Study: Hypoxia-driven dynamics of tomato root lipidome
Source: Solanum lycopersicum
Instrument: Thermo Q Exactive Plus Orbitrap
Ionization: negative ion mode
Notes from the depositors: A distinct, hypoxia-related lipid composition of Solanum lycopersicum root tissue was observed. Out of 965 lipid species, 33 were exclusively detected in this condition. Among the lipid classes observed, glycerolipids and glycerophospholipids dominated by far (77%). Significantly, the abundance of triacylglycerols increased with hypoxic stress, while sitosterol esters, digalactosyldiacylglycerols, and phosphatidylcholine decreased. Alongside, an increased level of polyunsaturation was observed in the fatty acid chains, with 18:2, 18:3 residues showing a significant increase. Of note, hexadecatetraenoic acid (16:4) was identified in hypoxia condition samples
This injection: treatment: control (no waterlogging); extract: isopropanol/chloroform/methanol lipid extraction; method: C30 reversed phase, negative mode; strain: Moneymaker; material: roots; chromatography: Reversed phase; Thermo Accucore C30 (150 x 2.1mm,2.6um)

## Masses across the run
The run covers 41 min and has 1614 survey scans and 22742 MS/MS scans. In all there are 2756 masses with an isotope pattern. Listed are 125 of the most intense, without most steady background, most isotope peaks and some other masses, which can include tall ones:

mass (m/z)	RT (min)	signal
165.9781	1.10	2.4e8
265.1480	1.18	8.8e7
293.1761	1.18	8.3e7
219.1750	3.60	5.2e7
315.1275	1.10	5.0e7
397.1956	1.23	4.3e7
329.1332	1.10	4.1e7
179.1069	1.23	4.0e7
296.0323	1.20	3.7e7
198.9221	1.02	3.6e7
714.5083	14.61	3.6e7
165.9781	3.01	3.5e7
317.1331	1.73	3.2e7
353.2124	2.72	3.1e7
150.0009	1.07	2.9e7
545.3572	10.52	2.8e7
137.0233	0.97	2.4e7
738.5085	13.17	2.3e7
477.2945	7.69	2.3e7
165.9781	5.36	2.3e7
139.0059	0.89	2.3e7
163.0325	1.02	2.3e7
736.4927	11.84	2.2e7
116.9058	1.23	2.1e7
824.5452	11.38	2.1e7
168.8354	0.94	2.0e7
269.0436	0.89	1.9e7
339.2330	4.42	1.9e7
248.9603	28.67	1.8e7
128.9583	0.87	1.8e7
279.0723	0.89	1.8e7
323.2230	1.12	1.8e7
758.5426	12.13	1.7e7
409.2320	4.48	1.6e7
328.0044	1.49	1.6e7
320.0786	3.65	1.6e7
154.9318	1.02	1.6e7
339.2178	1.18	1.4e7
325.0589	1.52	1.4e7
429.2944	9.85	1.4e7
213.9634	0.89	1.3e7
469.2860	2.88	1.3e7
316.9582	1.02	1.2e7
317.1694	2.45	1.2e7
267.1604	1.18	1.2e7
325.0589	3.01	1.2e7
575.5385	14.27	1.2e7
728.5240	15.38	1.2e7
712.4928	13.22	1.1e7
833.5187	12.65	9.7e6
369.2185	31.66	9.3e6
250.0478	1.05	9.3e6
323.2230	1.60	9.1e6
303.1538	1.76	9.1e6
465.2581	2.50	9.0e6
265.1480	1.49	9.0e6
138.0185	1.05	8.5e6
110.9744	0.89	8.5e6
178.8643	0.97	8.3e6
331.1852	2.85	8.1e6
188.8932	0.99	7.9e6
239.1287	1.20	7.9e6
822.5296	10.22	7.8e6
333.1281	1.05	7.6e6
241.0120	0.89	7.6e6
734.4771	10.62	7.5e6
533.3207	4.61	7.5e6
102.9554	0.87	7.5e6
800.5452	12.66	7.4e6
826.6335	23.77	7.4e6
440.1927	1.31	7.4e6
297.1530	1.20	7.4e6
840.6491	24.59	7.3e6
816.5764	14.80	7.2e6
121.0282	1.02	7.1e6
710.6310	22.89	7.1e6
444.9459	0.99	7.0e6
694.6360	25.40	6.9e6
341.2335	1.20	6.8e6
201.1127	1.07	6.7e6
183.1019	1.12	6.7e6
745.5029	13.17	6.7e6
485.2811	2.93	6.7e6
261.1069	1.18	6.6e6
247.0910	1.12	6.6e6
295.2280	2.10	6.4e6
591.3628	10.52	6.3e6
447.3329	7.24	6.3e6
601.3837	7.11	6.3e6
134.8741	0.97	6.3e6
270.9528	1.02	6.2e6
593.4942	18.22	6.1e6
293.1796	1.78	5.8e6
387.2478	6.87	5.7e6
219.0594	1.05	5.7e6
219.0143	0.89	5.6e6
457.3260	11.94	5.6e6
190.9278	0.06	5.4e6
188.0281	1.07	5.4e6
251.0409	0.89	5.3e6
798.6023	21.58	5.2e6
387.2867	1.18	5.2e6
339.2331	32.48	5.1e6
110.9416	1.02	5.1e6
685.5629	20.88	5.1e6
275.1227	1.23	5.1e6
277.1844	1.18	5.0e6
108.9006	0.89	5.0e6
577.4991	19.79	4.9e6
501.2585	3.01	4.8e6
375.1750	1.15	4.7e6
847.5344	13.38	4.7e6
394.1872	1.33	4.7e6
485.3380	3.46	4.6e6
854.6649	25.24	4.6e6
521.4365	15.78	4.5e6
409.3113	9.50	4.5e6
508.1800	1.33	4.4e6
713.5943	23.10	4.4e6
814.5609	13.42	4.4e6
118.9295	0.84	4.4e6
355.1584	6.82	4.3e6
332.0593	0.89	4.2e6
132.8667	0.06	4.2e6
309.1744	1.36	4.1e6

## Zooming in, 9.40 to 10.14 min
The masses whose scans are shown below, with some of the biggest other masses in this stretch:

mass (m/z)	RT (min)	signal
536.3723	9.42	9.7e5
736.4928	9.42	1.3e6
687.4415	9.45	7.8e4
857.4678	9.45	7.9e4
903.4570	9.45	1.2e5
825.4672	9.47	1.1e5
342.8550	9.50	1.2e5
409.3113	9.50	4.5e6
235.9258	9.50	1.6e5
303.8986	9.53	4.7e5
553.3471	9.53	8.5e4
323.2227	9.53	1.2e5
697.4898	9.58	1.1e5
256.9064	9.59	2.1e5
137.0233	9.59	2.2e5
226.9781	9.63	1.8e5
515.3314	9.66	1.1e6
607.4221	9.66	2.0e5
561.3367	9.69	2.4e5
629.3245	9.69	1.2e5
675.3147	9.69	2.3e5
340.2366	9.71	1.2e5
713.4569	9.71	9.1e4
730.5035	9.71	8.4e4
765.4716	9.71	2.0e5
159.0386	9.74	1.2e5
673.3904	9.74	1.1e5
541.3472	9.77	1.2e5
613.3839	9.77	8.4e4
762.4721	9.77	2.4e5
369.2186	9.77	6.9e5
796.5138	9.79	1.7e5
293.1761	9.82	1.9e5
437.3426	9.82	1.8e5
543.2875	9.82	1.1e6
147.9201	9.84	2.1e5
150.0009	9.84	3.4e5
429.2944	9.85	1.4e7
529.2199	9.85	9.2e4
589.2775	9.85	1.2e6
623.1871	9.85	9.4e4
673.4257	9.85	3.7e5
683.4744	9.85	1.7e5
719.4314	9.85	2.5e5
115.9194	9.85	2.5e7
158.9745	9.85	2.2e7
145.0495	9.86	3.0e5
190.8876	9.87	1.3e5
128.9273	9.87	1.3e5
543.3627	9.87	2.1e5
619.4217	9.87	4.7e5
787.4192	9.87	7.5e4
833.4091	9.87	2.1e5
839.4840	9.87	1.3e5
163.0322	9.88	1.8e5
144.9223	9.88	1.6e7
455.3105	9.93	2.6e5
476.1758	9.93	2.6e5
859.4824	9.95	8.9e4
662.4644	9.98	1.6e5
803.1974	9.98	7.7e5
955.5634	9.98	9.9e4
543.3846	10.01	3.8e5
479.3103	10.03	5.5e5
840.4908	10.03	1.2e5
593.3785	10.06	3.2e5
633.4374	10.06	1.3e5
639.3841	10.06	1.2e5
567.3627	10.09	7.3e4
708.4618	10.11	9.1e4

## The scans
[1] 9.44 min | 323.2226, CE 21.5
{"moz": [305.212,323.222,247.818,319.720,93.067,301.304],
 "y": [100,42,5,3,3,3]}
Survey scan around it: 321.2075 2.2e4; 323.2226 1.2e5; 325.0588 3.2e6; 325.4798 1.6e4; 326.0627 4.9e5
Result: Likely formula C19H32O4 ([M-H]-, ion C19H31O4-).
Annotated peaks:
323.222 C19H31O4- (precursor)
305.212 C19H29O3- loss of H2O

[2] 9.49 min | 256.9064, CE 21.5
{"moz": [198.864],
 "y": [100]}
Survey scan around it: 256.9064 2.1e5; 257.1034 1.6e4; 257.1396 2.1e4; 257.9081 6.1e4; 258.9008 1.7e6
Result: Likely inorganic or metal-containing ion. This scan alone may not settle the call.

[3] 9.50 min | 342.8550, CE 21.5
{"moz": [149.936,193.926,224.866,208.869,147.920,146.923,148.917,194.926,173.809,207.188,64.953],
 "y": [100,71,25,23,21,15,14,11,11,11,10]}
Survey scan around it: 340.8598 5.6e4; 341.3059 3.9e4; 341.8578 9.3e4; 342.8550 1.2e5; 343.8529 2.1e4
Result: Likely inorganic or metal-containing ion.

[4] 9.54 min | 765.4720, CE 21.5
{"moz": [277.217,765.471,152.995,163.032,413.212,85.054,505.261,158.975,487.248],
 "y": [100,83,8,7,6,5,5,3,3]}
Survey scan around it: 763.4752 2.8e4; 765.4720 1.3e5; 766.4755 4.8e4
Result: PG 18:3_18:3, C42H71O10P, [M-H]-; phosphatidylglycerol (or its isomer BMP) by its class-specific fragments.
Annotated peaks:
765.471 C42H70O10P- (precursor)
413.212 C28H29O3-
277.217 C18H29O2-
152.995 C3H6O5P-

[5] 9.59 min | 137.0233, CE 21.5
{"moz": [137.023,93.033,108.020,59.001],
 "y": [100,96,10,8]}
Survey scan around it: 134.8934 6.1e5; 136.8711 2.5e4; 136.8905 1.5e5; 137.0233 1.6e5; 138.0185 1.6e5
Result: Likely inorganic or metal-containing ion. This scan alone may not settle the call. The spectrum may be mixed.

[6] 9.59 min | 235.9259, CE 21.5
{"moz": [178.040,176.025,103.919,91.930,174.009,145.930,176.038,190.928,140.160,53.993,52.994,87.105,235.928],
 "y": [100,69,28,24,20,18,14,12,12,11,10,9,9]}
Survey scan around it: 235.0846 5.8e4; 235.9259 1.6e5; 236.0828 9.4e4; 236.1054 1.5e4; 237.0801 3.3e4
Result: Likely inorganic or metal-containing ion. This scan alone may not settle the call.

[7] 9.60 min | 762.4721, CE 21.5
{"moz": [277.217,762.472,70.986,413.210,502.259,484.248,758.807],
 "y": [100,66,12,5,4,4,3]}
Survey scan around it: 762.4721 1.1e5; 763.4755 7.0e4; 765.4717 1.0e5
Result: Tentatively the lipid PS O-36:7 (C42H70NO9P, [M-H]-).
Annotated peaks:
762.472 C42H69NO9P- (precursor)
502.259 C24H41NO8P-
413.210 C21H34O6P-
277.217 C18H29O2-

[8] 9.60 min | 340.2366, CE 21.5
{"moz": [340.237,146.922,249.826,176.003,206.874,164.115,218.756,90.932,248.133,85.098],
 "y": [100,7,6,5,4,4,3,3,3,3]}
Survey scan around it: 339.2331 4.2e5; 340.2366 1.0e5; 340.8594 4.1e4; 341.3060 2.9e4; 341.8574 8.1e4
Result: The ion is C23H31O2-. What was isolated is the M+1 isotope of that ion.

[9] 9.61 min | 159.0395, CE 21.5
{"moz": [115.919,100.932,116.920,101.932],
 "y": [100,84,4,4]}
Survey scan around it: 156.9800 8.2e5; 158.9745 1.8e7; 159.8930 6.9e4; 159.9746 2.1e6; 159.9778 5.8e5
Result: Likely inorganic or metal-containing ion. The spectrum may be mixed.

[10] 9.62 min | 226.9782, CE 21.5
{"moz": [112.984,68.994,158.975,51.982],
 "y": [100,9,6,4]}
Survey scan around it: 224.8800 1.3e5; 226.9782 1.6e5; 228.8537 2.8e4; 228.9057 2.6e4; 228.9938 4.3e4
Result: Likely inorganic or metal-containing ion. This scan alone may not settle the call.

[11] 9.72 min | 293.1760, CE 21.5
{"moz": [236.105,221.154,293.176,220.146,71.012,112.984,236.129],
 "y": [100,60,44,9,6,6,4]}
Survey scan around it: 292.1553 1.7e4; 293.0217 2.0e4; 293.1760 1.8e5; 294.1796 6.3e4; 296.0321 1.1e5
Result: Likely formula C17H26O4 ([M-H]-, ion C17H25O4-).
Annotated peaks:
293.176 C17H25O4- (precursor)
236.105 C13H16O4-•
221.154 C14H21O2- loss of C3H4O2
Candidates for C17H26O4 [M-H]-, with the chance of each:
CC(C)(C)C1=CC(O)(CCC(=O)O)C=C(C(C)(C)C)C1=O 37%
CCOC(=O)C1=CC(O)(C(C)(C)C)C(=O)C(C(C)(C)C)=C1 4%
(3,5-ditert-butyl-4-hydroxyphenyl) 3-hydroxypropanoate, CC(C)(C)c1cc(OC(=O)CCO)cc(C(C)(C)C)c1O 4%
other 55%

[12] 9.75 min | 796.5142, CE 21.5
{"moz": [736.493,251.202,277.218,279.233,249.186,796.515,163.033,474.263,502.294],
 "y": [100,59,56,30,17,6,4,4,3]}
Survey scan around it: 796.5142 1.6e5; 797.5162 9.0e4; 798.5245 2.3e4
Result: Fragments are those of a phosphatidylcholine. Mass fits PC 16:2_18:3, C42H74NO8P, as [M+HCOO]-.
Annotated peaks:
796.515 C43H75NO10P- (precursor)
736.493 C41H71NO8P- loss of C2H4O2
279.233 C18H31O2-
277.218 C18H29O2-
251.202 C16H27O2-
249.186 C16H25O2-

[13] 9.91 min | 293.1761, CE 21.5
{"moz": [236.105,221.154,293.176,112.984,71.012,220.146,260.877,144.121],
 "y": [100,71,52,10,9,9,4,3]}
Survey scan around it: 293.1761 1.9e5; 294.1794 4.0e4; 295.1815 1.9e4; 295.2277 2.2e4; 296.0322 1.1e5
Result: Likely formula C17H26O4 ([M-H]-, ion C17H25O4-).
Annotated peaks:
293.176 C17H25O4- (precursor)
236.105 C13H16O4-•
221.154 C14H21O2- loss of C3H4O2
Candidates for C17H26O4 [M-H]-, with the chance of each:
CC(C)(C)C1=CC(O)(CCC(=O)O)C=C(C(C)(C)C)C1=O 37%
CCOC(=O)C1=CC(O)(C(C)(C)C)C(=O)C(C(C)(C)C)=C1 4%
(3,5-ditert-butyl-4-hydroxyphenyl) 3-hydroxypropanoate, CC(C)(C)c1cc(OC(=O)CCO)cc(C(C)(C)C)c1O 4%
other 55%

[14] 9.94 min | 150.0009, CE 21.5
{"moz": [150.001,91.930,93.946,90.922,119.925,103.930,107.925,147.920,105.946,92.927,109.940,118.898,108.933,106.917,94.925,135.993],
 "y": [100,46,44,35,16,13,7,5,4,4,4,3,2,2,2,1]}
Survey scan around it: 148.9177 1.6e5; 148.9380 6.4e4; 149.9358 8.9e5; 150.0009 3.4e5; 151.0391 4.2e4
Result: Likely inorganic or metal-containing ion. The spectrum may be mixed.

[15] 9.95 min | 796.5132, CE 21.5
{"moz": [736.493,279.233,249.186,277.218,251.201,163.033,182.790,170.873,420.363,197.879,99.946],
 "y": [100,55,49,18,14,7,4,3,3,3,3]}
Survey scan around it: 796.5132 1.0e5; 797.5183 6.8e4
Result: phosphatidylcholine; PC 16:3_18:2; C42H74NO8P; [M+HCOO]-. Double-bond positions are not determined.
Annotated peaks:
736.493 C41H71NO8P- loss of C2H4O2
279.233 C18H31O2-
277.218 C18H29O2-
251.201 C16H27O2-
249.186 C16H25O2-

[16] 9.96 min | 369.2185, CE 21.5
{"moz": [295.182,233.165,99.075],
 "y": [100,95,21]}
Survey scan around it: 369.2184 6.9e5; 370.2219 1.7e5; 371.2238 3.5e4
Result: Best ion formula, uncertain: C22H29N2O3-.
Annotated peaks:
295.182 C19H23N2O- loss of C3H6O2
233.165 C14H21N2O-

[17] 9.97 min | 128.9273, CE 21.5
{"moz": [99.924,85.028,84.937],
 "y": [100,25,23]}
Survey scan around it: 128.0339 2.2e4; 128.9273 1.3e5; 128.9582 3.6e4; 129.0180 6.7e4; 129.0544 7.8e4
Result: Likely inorganic or metal-containing ion. This scan alone may not settle the call. The spectrum may be mixed.

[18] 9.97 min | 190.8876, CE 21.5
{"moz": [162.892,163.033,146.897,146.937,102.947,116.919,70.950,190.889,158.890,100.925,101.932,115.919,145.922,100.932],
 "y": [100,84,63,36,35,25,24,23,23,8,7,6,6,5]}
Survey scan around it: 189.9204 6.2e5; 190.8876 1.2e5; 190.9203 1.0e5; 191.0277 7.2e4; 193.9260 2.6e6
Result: Likely inorganic or metal-containing ion. The spectrum may be mixed.

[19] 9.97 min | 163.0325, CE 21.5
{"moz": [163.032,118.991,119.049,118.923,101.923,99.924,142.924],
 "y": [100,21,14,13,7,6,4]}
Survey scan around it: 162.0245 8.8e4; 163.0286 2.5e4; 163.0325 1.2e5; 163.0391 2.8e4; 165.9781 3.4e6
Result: Likely inorganic or metal-containing ion. This scan alone may not settle the call. The spectrum may be mixed.

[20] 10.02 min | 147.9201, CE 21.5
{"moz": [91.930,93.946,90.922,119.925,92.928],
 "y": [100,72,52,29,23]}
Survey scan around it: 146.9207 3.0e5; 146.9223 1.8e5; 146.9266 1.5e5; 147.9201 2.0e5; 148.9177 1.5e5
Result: Likely inorganic or metal-containing ion.

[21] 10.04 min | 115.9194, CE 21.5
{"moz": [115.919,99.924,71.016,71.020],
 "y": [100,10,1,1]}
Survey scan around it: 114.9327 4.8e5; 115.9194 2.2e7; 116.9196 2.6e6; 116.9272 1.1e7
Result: Likely inorganic or metal-containing ion. This scan alone may not settle the call.

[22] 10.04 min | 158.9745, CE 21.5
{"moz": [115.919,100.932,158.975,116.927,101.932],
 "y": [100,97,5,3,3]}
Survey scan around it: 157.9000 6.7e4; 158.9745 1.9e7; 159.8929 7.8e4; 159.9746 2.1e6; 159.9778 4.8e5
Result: Likely inorganic or metal-containing ion.

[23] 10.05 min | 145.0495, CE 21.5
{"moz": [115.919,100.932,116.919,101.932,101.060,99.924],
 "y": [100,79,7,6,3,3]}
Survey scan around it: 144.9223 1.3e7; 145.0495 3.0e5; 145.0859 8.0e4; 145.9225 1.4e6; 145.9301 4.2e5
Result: Likely inorganic or metal-containing ion. The spectrum may be mixed.

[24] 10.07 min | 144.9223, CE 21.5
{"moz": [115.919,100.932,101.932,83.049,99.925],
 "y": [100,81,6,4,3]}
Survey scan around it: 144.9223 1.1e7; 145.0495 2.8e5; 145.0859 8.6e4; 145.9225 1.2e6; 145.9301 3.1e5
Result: Likely inorganic or metal-containing ion.

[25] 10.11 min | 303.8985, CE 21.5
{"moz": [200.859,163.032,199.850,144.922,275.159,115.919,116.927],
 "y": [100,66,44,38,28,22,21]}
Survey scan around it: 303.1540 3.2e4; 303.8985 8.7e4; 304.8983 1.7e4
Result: Likely inorganic or metal-containing ion.

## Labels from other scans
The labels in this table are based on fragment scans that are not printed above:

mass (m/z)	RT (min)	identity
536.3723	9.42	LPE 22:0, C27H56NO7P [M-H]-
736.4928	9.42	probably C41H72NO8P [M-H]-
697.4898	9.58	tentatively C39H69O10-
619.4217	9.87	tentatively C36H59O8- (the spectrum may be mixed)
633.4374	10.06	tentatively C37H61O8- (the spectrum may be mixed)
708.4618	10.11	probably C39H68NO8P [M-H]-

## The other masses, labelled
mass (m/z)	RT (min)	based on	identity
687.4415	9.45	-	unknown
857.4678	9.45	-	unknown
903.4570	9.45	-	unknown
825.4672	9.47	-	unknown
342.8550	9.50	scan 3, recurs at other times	probably an inorganic or metal-containing ion (perhaps background, or a peak's tail)
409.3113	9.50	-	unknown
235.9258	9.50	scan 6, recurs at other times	probably an inorganic or metal-containing ion (perhaps background, or a peak's tail)
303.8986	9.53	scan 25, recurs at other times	probably an inorganic or metal-containing ion (perhaps background, or a peak's tail)
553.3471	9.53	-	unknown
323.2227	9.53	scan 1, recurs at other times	probably C19H32O4 [M-H]- (perhaps background, or a peak's tail)
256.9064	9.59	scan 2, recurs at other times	probably an inorganic or metal-containing ion (perhaps background, or a peak's tail)
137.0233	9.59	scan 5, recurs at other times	probably an inorganic or metal-containing ion (perhaps background, or a peak's tail)
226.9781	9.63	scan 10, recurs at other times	probably an inorganic or metal-containing ion (perhaps background, or a peak's tail)
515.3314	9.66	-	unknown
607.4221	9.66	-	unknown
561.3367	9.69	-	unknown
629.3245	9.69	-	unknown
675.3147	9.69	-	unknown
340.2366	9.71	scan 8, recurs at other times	perhaps an isotope peak of C23H31O2- (perhaps background, or a peak's tail)
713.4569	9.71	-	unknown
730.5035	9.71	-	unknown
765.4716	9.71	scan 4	PG 18:3_18:3 or its isomer BMP, C42H71O10P [M-H]-
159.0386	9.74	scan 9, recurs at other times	probably an inorganic or metal-containing ion (perhaps background, or a peak's tail)
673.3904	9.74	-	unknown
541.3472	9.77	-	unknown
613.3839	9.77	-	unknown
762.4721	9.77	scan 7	tentatively PS O-36:7, C42H70NO9P [M-H]-
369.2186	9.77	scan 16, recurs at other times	tentatively C22H29N2O3- (perhaps background, or a peak's tail)
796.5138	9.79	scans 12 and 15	PC 16:2_18:3, C42H74NO8P [M+HCOO]-
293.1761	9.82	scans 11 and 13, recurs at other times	probably C17H26O4 [M-H]- (perhaps background, or a peak's tail)
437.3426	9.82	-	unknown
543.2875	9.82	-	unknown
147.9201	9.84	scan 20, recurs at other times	probably an inorganic or metal-containing ion (perhaps background, or a peak's tail)
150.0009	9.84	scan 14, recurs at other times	probably an inorganic or metal-containing ion (perhaps background, or a peak's tail)
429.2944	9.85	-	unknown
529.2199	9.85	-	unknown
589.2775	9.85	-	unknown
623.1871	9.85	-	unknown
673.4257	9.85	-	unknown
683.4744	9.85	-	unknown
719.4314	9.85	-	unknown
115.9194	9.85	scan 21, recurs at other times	probably an inorganic or metal-containing ion (perhaps background, or a peak's tail)
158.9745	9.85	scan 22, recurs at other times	probably an inorganic or metal-containing ion (perhaps background, or a peak's tail)
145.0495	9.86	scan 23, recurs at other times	probably an inorganic or metal-containing ion (perhaps background, or a peak's tail)
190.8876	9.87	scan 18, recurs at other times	probably an inorganic or metal-containing ion (perhaps background, or a peak's tail)
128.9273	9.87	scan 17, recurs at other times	probably an inorganic or metal-containing ion (perhaps background, or a peak's tail)
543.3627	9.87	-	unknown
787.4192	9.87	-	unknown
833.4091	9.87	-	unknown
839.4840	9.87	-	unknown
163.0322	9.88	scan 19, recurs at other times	probably an inorganic or metal-containing ion (perhaps background, or a peak's tail)
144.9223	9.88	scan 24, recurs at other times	probably an inorganic or metal-containing ion (perhaps background, or a peak's tail)
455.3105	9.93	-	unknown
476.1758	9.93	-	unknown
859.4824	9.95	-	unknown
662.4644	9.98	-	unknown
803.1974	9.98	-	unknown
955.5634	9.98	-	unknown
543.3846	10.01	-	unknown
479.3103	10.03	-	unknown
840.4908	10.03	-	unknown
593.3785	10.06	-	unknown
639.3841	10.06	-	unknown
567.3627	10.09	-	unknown